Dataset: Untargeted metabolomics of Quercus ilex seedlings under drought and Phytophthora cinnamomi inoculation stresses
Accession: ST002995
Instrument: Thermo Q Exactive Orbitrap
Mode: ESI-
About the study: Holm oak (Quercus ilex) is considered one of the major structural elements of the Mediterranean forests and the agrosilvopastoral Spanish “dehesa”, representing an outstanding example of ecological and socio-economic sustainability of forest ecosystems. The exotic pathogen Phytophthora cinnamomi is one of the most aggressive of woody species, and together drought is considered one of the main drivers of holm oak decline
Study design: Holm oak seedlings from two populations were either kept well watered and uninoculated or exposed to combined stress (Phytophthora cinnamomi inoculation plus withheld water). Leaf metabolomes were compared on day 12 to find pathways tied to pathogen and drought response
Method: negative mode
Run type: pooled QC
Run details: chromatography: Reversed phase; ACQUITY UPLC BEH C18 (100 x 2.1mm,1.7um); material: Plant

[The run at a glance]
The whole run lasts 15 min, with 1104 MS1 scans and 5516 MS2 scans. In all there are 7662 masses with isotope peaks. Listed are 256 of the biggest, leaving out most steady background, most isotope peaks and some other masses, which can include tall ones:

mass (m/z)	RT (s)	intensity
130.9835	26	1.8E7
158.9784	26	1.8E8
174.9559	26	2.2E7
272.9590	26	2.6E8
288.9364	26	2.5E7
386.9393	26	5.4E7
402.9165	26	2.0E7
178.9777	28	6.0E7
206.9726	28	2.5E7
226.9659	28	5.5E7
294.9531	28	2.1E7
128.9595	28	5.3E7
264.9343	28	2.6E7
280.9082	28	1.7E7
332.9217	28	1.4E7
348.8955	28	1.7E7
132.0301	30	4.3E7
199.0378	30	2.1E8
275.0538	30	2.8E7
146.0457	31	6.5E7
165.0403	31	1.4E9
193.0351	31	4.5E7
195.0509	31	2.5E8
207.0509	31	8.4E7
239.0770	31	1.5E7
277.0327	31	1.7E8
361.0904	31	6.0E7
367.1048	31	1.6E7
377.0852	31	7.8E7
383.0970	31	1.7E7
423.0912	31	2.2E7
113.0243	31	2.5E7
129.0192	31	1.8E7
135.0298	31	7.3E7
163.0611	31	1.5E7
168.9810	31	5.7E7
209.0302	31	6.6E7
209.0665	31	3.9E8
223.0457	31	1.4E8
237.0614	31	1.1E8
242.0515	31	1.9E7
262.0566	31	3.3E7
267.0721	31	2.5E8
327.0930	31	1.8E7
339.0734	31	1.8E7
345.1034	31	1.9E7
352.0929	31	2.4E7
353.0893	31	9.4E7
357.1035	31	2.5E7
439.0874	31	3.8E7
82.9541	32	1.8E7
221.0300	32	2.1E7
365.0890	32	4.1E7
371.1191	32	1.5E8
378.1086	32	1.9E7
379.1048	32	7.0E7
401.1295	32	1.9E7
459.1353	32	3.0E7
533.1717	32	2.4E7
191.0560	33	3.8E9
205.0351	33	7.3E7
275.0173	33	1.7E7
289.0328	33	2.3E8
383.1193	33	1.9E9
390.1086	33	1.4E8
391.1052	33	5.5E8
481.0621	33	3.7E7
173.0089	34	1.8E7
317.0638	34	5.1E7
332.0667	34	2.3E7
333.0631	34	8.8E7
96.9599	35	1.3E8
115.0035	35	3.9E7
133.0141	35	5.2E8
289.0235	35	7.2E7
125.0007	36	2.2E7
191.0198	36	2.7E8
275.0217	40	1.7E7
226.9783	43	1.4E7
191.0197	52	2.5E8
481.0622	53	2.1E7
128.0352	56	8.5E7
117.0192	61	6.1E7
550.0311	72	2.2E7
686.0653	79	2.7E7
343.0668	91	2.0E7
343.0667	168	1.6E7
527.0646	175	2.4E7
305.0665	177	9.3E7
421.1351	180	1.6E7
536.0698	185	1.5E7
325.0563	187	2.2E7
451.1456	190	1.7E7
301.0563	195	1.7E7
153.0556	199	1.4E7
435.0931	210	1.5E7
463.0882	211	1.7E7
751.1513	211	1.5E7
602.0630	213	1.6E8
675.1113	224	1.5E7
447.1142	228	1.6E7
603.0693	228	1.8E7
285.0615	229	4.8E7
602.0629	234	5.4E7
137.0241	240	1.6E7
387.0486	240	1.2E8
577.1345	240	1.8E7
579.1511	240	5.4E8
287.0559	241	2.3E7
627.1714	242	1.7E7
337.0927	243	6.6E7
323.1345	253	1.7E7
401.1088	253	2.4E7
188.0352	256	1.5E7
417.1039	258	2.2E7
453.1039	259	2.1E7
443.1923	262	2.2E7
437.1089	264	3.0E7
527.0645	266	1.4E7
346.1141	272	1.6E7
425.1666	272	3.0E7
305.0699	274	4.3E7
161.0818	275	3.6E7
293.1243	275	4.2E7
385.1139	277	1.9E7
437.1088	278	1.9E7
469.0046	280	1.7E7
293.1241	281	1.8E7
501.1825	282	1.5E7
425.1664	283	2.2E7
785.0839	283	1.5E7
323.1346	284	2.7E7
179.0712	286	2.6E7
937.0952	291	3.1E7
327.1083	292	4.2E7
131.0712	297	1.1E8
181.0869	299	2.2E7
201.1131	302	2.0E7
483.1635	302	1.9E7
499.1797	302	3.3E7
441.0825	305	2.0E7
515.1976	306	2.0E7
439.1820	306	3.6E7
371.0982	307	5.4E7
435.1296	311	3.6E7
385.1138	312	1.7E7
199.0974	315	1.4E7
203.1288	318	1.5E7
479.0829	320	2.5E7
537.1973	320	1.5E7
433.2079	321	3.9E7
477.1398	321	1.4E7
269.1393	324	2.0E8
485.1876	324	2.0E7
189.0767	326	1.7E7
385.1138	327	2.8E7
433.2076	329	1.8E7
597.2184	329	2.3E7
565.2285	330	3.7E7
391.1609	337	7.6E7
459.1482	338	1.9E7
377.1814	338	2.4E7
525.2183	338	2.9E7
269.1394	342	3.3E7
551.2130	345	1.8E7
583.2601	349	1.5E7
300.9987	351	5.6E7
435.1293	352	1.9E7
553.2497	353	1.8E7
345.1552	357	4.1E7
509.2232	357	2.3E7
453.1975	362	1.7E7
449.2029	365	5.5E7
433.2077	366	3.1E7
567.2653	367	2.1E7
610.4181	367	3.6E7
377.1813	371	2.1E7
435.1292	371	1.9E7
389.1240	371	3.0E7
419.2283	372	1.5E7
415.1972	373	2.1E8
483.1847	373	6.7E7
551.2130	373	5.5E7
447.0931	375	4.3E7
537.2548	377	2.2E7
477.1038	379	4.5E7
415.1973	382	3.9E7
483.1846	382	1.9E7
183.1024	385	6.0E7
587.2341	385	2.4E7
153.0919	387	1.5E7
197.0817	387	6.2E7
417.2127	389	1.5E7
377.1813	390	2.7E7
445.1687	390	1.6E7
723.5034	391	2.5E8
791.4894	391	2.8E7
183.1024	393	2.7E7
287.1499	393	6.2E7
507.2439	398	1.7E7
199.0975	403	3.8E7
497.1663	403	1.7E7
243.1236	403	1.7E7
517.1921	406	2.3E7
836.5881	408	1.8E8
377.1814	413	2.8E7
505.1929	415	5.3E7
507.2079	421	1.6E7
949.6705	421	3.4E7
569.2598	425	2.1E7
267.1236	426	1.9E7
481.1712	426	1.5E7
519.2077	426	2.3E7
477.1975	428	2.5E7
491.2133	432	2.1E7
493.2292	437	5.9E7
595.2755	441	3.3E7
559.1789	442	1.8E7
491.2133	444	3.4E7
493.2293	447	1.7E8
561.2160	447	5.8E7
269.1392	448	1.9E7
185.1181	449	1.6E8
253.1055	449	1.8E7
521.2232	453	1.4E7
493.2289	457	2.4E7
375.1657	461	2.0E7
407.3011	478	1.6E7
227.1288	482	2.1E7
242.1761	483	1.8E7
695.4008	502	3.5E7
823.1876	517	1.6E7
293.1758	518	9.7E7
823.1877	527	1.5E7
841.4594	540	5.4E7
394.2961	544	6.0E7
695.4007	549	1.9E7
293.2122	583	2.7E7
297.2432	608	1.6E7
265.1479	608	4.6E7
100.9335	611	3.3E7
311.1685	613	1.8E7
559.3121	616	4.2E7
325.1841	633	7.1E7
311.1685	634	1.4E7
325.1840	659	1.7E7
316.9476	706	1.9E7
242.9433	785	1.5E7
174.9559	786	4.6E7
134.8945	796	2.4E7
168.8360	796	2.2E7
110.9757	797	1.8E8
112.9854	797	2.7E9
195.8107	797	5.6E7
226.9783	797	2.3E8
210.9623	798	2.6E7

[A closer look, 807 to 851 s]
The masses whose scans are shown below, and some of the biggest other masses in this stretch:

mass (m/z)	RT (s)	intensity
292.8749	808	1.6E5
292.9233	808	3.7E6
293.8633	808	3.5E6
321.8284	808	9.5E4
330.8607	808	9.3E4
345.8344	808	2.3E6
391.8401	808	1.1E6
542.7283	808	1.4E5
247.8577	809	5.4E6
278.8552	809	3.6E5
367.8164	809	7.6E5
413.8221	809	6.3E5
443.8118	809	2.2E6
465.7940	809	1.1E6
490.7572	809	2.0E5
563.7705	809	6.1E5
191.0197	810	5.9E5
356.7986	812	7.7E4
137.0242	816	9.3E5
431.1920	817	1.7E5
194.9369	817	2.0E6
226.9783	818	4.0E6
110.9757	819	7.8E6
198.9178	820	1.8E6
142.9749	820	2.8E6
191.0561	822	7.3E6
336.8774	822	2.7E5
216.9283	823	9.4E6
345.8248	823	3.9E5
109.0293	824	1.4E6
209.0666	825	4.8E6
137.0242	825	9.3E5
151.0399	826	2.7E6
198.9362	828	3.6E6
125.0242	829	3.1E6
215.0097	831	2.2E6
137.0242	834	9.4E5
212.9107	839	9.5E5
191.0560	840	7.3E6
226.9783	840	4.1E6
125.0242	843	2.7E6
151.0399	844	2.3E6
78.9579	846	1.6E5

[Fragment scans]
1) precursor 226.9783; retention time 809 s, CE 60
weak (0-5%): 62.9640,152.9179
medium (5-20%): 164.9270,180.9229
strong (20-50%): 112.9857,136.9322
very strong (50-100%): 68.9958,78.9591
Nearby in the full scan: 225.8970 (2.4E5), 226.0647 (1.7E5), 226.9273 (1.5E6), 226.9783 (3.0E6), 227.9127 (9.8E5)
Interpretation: Ion formula C4HF6O4-; adduct and structure open. Likely class: Carboxylic acids and derivatives.
Annotated peaks: 68.9958 = CF3-; 112.9857 = C2F3O2-

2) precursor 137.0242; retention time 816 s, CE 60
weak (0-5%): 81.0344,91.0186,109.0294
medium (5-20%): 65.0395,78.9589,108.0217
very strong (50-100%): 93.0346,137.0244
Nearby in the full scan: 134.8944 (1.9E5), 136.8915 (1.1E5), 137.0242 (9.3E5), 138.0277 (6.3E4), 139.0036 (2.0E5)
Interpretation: Ion formula C7H5O3-; adduct and structure open.
Annotated peaks: 65.0395 = C5H5- (C2O3 lost); 81.0344 = C5H5O- (C2O2 lost); 93.0346 = C6H5O- (CO2 lost); 109.0294 = C6H5O2- (CO lost); 137.0244 = C7H5O3- precursor

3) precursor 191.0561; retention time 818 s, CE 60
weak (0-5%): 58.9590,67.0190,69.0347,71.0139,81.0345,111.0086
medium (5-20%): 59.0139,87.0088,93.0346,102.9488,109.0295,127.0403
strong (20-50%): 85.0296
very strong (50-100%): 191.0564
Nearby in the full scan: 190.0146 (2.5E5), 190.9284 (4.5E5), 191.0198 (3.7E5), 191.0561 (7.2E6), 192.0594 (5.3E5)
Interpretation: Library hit: Quinic acid; C7H12O6; [M-H]-; O=C(O)C1(O)CC(O)C(O)C(O)C1. Class: Organic oxygen compounds > Organooxygen compounds.
Annotated peaks: 59.0139 = C2H3O2- acetate or sugar cross-ring ion; 67.0190 = C4H3O-; 69.0347 = C4H5O-; 71.0139 = C3H3O2-; 81.0345 = C5H5O-; 85.0296 = C4H5O2-; 87.0088 = C3H3O3-; 93.0346 = C6H5O-; 109.0295 = C6H5O2-; 127.0403 = C6H7O3- (CH2O2 + H2O lost); 191.0564 = C7H11O6- precursor

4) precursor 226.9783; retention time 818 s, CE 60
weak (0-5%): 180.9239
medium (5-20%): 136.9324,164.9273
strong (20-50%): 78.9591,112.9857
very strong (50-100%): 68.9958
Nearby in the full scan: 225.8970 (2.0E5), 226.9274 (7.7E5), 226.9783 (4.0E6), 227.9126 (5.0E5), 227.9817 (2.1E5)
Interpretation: Ion formula C4HF6O4-; adduct and structure open. Likely class: Carboxylic acids and derivatives.
Annotated peaks: 68.9958 = CF3-; 112.9857 = C2F3O2-

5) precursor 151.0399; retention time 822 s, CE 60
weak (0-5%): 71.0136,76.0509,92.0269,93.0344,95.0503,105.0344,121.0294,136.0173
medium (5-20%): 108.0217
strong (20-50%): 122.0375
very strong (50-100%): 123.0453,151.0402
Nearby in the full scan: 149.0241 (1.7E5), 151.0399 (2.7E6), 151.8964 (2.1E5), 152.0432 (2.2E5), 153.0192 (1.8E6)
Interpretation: Ion formula C8H7O3-; adduct and structure open.
Annotated peaks: 95.0503 = C6H7O- (C2O2 lost); 105.0344 = C7H5O- (CH2O2 lost); 122.0375 = C7H6O2-•; 123.0453 = C7H7O2- (CO lost); 151.0402 = C8H7O3- precursor

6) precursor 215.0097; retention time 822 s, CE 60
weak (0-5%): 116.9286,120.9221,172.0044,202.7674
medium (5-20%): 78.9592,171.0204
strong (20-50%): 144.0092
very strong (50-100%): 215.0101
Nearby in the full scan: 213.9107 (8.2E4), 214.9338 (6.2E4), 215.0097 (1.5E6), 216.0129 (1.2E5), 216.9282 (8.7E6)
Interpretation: Likely formula C10H4N2O4 ([M-H]-, ion C10H3N2O4-).
Structure candidates for C10H4N2O4 [M-H]-, most likely first: pyrrolo[3,4-f]isoindole-1,3,5,7-tetrone, O=c1[nH]c(=O)c2cc3c(=O)[nH]c(=O)c3cc12 49%; pyrrolo[3,4-e]isoindole-1,3,6,8-tetrone, O=c1[nH]c(=O)c2c1ccc1c(=O)[nH]c(=O)c12 11%; 3,5-diiminofuro[3,4-f][2]benzofuran-1,7-dione, N=c1oc(=O)c2cc3c(=O)oc(=N)c3cc12 4%; other 36%

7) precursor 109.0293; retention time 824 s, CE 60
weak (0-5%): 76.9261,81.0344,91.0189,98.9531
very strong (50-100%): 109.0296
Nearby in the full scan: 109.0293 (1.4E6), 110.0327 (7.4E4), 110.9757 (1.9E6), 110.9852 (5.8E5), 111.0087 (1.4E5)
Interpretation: Likely formula C6H6O2 ([M-H]-, ion C6H5O2-).
Annotated peaks: 81.0344 = C5H5O- (CO lost); 109.0296 = C6H5O2- precursor
Structure candidates for C6H6O2 [M-H]-, most likely first: Catechol, Oc1ccccc1O 34%; Hydroquinone, Oc1ccc(O)cc1 6%; other 60%

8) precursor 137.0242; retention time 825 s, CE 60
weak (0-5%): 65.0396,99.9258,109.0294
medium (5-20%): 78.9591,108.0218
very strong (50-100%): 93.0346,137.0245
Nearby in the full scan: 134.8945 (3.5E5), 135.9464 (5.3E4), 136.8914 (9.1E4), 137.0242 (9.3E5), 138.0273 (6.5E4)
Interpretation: Ion formula C7H5O3-; adduct and structure open.
Annotated peaks: 93.0346 = C6H5O- (CO2 lost); 108.0218 = C6H4O2-•; 109.0294 = C6H5O2- (CO lost); 137.0245 = C7H5O3- precursor

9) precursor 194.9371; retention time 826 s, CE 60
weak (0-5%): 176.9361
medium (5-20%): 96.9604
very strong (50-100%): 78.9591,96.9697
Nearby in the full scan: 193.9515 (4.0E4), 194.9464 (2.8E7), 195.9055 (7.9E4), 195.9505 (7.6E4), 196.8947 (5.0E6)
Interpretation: Reads as inorganic or metal-containing ion. The spectrum may be mixed.

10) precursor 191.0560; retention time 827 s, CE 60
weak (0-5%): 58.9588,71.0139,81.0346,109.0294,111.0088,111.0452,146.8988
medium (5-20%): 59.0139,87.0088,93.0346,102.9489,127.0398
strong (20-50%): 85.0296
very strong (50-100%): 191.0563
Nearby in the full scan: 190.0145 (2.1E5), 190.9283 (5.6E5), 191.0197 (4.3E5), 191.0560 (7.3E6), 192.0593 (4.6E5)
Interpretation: [M-H]- of Quinic acid (C7H12O6); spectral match. O=C(O)C1(O)CC(O)C(O)C(O)C1. Belongs to Organooxygen compounds.
Annotated peaks: 59.0139 = C2H3O2- acetate or sugar cross-ring ion; 71.0139 = C3H3O2-; 81.0346 = C5H5O-; 85.0296 = C4H5O2-; 87.0088 = C3H3O3-; 93.0346 = C6H5O-; 109.0294 = C6H5O2-; 111.0452 = C6H7O2- (CH4O4 lost); 127.0398 = C6H7O3- (CH2O2 + H2O lost); 191.0563 = C7H11O6- precursor

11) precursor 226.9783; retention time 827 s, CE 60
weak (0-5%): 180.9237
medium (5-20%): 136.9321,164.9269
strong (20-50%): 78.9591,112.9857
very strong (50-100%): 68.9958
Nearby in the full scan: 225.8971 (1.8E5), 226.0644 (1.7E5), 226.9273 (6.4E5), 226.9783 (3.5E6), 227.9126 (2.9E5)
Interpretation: Ion formula C4HF6O4-; adduct and structure open. Likely class: Carboxylic acids and derivatives.
Annotated peaks: 68.9958 = CF3-; 112.9857 = C2F3O2-

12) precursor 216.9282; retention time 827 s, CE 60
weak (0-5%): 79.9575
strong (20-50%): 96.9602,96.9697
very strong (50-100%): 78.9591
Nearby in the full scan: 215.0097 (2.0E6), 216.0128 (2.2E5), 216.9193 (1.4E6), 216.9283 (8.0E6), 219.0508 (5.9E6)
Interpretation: Reads as inorganic or metal-containing ion.

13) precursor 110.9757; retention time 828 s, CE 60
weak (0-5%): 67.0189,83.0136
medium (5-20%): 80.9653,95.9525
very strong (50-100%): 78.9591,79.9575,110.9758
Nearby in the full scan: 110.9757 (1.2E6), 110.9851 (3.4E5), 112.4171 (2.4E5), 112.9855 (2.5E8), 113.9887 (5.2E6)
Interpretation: Probably not a sample metabolite as such: magnesium adduct ion, MgC3H3OS-.

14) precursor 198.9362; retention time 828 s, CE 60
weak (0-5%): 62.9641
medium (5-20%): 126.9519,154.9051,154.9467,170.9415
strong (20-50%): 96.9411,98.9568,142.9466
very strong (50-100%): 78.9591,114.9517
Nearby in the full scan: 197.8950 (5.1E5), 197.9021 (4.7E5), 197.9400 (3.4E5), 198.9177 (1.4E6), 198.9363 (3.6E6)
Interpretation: Reads as inorganic or metal-containing ion.

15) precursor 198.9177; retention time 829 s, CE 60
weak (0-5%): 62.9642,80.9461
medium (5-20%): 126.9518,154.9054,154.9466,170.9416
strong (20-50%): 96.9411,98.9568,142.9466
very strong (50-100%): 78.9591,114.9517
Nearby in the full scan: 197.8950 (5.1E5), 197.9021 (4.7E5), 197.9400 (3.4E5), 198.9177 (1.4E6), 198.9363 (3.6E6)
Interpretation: Reads as inorganic or metal-containing ion. The spectrum may be mixed.

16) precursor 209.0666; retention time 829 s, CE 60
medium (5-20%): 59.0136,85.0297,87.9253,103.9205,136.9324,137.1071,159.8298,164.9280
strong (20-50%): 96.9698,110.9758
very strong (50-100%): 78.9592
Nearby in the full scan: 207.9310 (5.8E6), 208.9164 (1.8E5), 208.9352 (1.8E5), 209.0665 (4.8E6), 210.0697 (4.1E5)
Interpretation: Ion formula C7H13O7-; adduct and structure open. Some main peaks are unassigned, so the spectrum may be mixed.

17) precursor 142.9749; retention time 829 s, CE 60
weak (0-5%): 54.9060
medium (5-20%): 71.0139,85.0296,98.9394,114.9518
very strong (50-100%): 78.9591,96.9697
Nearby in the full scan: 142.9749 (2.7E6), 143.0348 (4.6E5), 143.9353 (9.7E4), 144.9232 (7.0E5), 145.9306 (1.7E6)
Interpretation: Ion formula probably CH4O6P-.
Annotated peaks: 78.9591 = O3P- (CH2O2 + H2O lost); 96.9697 = H2O4P- (CH2O2 lost)

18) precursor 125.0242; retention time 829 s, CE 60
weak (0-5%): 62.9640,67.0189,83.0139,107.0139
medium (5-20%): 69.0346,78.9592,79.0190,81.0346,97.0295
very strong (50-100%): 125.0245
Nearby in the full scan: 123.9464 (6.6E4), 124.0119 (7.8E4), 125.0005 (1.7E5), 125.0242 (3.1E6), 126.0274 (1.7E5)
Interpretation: Ion formula C6H5O3-; adduct and structure open. Likely class: Phenols.
Annotated peaks: 67.0189 = C4H3O- (C2H2O2 lost); 69.0346 = C4H5O- (C2O2 lost); 79.0190 = C5H3O- (CH2O2 lost); 81.0346 = C5H5O- (CO2 lost); 83.0139 = C4H3O2- (C2H2O lost); 97.0295 = C5H5O2- (CO lost); 125.0245 = C6H5O3- precursor

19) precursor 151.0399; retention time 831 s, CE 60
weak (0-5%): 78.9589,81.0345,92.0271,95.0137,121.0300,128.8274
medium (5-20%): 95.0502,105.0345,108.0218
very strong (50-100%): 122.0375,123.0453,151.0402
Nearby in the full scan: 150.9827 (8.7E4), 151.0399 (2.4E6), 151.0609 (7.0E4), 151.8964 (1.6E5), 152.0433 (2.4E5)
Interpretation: Ion formula C8H7O3-; adduct and structure open.
Annotated peaks: 95.0502 = C6H7O- (C2O2 lost); 105.0345 = C7H5O- (CH2O2 lost); 122.0375 = C7H6O2-•; 123.0453 = C7H7O2- (CO lost); 151.0402 = C8H7O3- precursor

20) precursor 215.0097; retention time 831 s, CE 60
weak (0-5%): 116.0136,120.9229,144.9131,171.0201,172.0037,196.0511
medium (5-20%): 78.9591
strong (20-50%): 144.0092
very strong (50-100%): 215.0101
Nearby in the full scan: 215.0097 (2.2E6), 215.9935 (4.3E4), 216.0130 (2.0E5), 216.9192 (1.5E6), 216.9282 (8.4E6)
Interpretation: Likely formula C10H4N2O4 ([M-H]-, ion C10H3N2O4-).
Structure candidates for C10H4N2O4 [M-H]-, most likely first: pyrrolo[3,4-f]isoindole-1,3,5,7-tetrone, O=c1[nH]c(=O)c2cc3c(=O)[nH]c(=O)c3cc12 49%; pyrrolo[3,4-e]isoindole-1,3,6,8-tetrone, O=c1[nH]c(=O)c2c1ccc1c(=O)[nH]c(=O)c12 11%; 3,5-diiminofuro[3,4-f][2]benzofuran-1,7-dione, N=c1oc(=O)c2cc3c(=O)oc(=N)c3cc12 4%; other 36%

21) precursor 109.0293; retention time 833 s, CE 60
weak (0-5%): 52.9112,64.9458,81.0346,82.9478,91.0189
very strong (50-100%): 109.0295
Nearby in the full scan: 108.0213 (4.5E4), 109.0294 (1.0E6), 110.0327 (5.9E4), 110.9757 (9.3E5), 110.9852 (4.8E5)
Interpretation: Likely formula C6H6O2 ([M-H]-, ion C6H5O2-).
Annotated peaks: 81.0346 = C5H5O- (CO lost); 109.0295 = C6H5O2- precursor
Structure candidates for C6H6O2 [M-H]-, most likely first: Catechol, Oc1ccccc1O 34%; 4-hydroxycyclohexa-2,4-dien-1-one, O=C1C=CC(O)=CC1 4%; other 62%

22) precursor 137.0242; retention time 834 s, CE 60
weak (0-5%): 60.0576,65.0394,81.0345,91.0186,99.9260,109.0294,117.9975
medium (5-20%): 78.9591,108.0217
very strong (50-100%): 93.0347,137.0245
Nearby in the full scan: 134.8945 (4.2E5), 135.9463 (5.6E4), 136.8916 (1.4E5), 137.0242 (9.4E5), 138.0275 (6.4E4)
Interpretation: Ion formula C7H5O3-; adduct and structure open. Likely class: Benzene and substituted derivatives.
Annotated peaks: 81.0345 = C5H5O- (C2O2 lost); 93.0347 = C6H5O- (CO2 lost); 108.0217 = C6H4O2-•; 109.0294 = C6H5O2- (CO lost); 137.0245 = C7H5O3- precursor

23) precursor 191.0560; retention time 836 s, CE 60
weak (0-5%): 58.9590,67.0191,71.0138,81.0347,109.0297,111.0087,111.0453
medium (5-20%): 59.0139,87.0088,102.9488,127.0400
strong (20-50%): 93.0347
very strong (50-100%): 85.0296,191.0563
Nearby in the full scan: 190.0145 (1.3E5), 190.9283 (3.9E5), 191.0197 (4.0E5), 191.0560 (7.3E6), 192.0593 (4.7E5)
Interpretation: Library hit: Quinic acid; C7H12O6; [M-H]-; O=C(O)C1(O)CC(O)C(O)C(O)C1. Compound class: Organic oxygen compounds > Organooxygen compounds.
Annotated peaks: 59.0139 = C2H3O2- acetate or sugar cross-ring ion; 67.0191 = C4H3O-; 71.0138 = C3H3O2-; 81.0347 = C5H5O-; 85.0296 = C4H5O2-; 87.0088 = C3H3O3-; 93.0347 = C6H5O-; 109.0297 = C6H5O2-; 111.0453 = C6H7O2- (CH4O4 lost); 127.0400 = C6H7O3- (CH2O2 + H2O lost); 191.0563 = C7H11O6- precursor

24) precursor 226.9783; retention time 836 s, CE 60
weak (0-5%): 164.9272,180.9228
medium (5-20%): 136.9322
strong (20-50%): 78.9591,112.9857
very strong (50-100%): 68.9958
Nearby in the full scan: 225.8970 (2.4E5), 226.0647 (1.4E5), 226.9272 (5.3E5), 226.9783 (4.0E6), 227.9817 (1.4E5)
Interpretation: Ion formula C4HF6O4-; adduct and structure open. Likely class: Carboxylic acids and derivatives.
Annotated peaks: 68.9958 = CF3-; 112.9857 = C2F3O2-

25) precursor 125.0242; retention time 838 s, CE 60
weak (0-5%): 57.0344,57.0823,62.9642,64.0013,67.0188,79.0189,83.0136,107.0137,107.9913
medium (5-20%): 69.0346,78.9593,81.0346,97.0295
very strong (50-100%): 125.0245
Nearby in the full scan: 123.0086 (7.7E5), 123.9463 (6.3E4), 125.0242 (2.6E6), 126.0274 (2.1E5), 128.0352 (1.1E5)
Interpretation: [M-H]- of C6H6O3. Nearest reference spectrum Pyrogallol, c1ccc(O)c(O)c1O; the fit is partial, so an isomer is as likely. The isomer 1,2,4-benzenetriol (Oc1ccc(O)c(O)c1) fits about as well. (Phenols).
Annotated peaks: 69.0346 = C4H5O- (C2O2 lost); 79.0189 = C5H3O- (CH2O2 lost); 81.0346 = C5H5O- (CO2 lost); 97.0295 = C5H5O2- (CO lost); 125.0245 = C6H5O3- precursor

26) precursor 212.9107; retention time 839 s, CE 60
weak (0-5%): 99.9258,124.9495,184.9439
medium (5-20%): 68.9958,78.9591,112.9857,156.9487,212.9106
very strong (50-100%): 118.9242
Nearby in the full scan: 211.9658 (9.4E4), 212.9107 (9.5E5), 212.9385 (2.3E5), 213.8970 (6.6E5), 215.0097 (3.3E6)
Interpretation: Reads as inorganic or metal-containing ion.

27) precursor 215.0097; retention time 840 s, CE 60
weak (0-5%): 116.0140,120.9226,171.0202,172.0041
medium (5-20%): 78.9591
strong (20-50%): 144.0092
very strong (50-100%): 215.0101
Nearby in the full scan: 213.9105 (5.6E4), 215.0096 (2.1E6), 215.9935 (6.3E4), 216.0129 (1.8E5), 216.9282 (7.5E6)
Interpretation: Likely formula C10H4N2O4 ([M-H]-, ion C10H3N2O4-).
Structure candidates for C10H4N2O4 [M-H]-, most likely first: pyrrolo[3,4-f]isoindole-1,3,5,7-tetrone, O=c1[nH]c(=O)c2cc3c(=O)[nH]c(=O)c3cc12 49%; pyrrolo[3,4-e]isoindole-1,3,6,8-tetrone, O=c1[nH]c(=O)c2c1ccc1c(=O)[nH]c(=O)c12 11%; 3,5-diiminofuro[3,4-f][2]benzofuran-1,7-dione, N=c1oc(=O)c2cc3c(=O)oc(=N)c3cc12 4%; other 36%

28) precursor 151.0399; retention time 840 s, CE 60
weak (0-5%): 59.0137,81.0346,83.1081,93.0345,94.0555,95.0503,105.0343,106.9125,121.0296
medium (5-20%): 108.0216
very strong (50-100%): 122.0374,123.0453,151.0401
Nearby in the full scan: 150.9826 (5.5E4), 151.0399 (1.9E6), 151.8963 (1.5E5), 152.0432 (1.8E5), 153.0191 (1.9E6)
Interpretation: Ion formula C8H7O3-; adduct and structure open.
Annotated peaks: 93.0345 = C6H5O- (C2H2O2 lost); 122.0374 = C7H6O2-•; 123.0453 = C7H7O2- (CO lost); 151.0401 = C8H7O3- precursor

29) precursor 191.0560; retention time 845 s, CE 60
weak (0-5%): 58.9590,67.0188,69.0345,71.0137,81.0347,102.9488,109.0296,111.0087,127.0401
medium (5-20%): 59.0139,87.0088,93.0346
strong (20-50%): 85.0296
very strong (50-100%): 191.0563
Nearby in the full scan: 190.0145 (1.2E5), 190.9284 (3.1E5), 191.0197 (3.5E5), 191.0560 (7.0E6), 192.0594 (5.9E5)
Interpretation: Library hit: Quinic acid; C7H12O6; [M-H]-; O=C(O)C1(O)CC(O)C(O)C(O)C1. Belongs to Organic oxygen compounds / Organooxygen compounds.
Annotated peaks: 59.0139 = C2H3O2- acetate or sugar cross-ring ion; 67.0188 = C4H3O-; 69.0345 = C4H5O-; 71.0137 = C3H3O2-; 81.0347 = C5H5O-; 85.0296 = C4H5O2-; 87.0088 = C3H3O3-; 93.0346 = C6H5O-; 109.0296 = C6H5O2-; 127.0401 = C6H7O3- (CH2O2 + H2O lost); 191.0563 = C7H11O6- precursor

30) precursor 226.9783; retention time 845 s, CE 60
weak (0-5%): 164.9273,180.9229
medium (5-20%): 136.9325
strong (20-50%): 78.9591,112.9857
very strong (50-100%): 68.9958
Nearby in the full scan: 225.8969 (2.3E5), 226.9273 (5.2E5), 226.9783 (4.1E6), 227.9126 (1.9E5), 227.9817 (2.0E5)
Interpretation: Ion formula C4HF6O4-; adduct and structure open. Likely class: Carboxylic acids and derivatives.
Annotated peaks: 68.9958 = CF3-; 112.9857 = C2F3O2-

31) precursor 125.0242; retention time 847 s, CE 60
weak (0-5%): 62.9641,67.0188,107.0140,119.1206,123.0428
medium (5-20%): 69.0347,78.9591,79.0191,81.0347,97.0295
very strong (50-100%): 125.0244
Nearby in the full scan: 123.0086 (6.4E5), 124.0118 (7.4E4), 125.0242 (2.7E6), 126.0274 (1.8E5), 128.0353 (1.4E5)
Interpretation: [M-H]- of Pyrogallol (C6H6O3); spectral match. Oc1cccc(O)c1O. Class: Benzenoids / Phenols.
Annotated peaks: 69.0347 = C4H5O- (C2O2 lost); 79.0191 = C5H3O- (CH2O2 lost); 81.0347 = C5H5O- (CO2 lost); 97.0295 = C5H5O2- (CO lost); 125.0244 = C6H5O3- precursor

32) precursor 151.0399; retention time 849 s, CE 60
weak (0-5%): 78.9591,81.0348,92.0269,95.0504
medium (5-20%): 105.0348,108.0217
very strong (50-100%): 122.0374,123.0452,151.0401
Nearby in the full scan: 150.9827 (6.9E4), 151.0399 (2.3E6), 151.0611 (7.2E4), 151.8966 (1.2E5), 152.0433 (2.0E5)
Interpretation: Ion formula C8H7O3-; adduct and structure open.
Annotated peaks: 105.0348 = C7H5O- (CH2O2 lost); 122.0374 = C7H6O2-•; 123.0452 = C7H7O2- (CO lost); 151.0401 = C8H7O3- precursor

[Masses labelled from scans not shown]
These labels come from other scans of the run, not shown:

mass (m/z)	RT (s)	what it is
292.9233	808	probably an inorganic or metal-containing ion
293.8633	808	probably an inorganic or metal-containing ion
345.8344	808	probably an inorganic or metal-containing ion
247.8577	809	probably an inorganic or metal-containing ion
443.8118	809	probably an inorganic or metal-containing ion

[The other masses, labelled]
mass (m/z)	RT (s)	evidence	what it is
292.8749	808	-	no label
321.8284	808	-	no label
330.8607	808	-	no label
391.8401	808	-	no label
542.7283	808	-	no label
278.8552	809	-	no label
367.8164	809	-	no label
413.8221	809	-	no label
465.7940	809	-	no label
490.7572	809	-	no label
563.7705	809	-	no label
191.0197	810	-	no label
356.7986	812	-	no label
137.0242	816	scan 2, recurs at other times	C7H5O3- (perhaps background, or a peak's tail)
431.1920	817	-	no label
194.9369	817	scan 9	probably an inorganic or metal-containing ion
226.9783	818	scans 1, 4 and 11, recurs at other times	C4HF6O4- (perhaps background, or a peak's tail)
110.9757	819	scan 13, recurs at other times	probably a magnesium adduct ion (perhaps background, or a peak's tail)
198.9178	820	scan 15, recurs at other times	probably an inorganic or metal-containing ion (perhaps background, or a peak's tail)
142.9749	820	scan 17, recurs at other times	tentatively CH4O6P- (perhaps background, or a peak's tail)
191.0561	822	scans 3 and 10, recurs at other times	putatively Quinic acid, C7H12O6 [M-H]- (perhaps background, or a peak's tail)
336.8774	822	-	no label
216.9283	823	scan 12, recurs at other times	probably an inorganic or metal-containing ion (perhaps background, or a peak's tail)
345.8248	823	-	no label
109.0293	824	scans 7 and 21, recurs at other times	probably C6H6O2 [M-H]- (perhaps background, or a peak's tail)
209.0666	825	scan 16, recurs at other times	probably C7H13O7- (the spectrum may be mixed) (perhaps background, or a peak's tail)
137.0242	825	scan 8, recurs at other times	C7H5O3- (perhaps background, or a peak's tail)
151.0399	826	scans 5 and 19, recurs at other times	C8H7O3- (perhaps background, or a peak's tail)
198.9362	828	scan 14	probably an inorganic or metal-containing ion
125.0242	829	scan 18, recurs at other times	C6H5O3- (perhaps background, or a peak's tail)
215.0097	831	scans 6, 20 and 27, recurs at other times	probably C10H4N2O4 [M-H]- (perhaps background, or a peak's tail)
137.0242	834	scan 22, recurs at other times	C7H5O3- (perhaps background, or a peak's tail)
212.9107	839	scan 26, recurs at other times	probably an inorganic or metal-containing ion (perhaps background, or a peak's tail)
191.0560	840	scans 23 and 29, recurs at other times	putatively Quinic acid, C7H12O6 [M-H]- (perhaps background, or a peak's tail)
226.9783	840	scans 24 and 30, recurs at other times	C4HF6O4- (perhaps background, or a peak's tail)
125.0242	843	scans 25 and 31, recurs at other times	putatively Pyrogallol, C6H6O3 [M-H]- (perhaps background, or a peak's tail)
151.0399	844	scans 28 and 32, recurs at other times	C8H7O3- (perhaps background, or a peak's tail)
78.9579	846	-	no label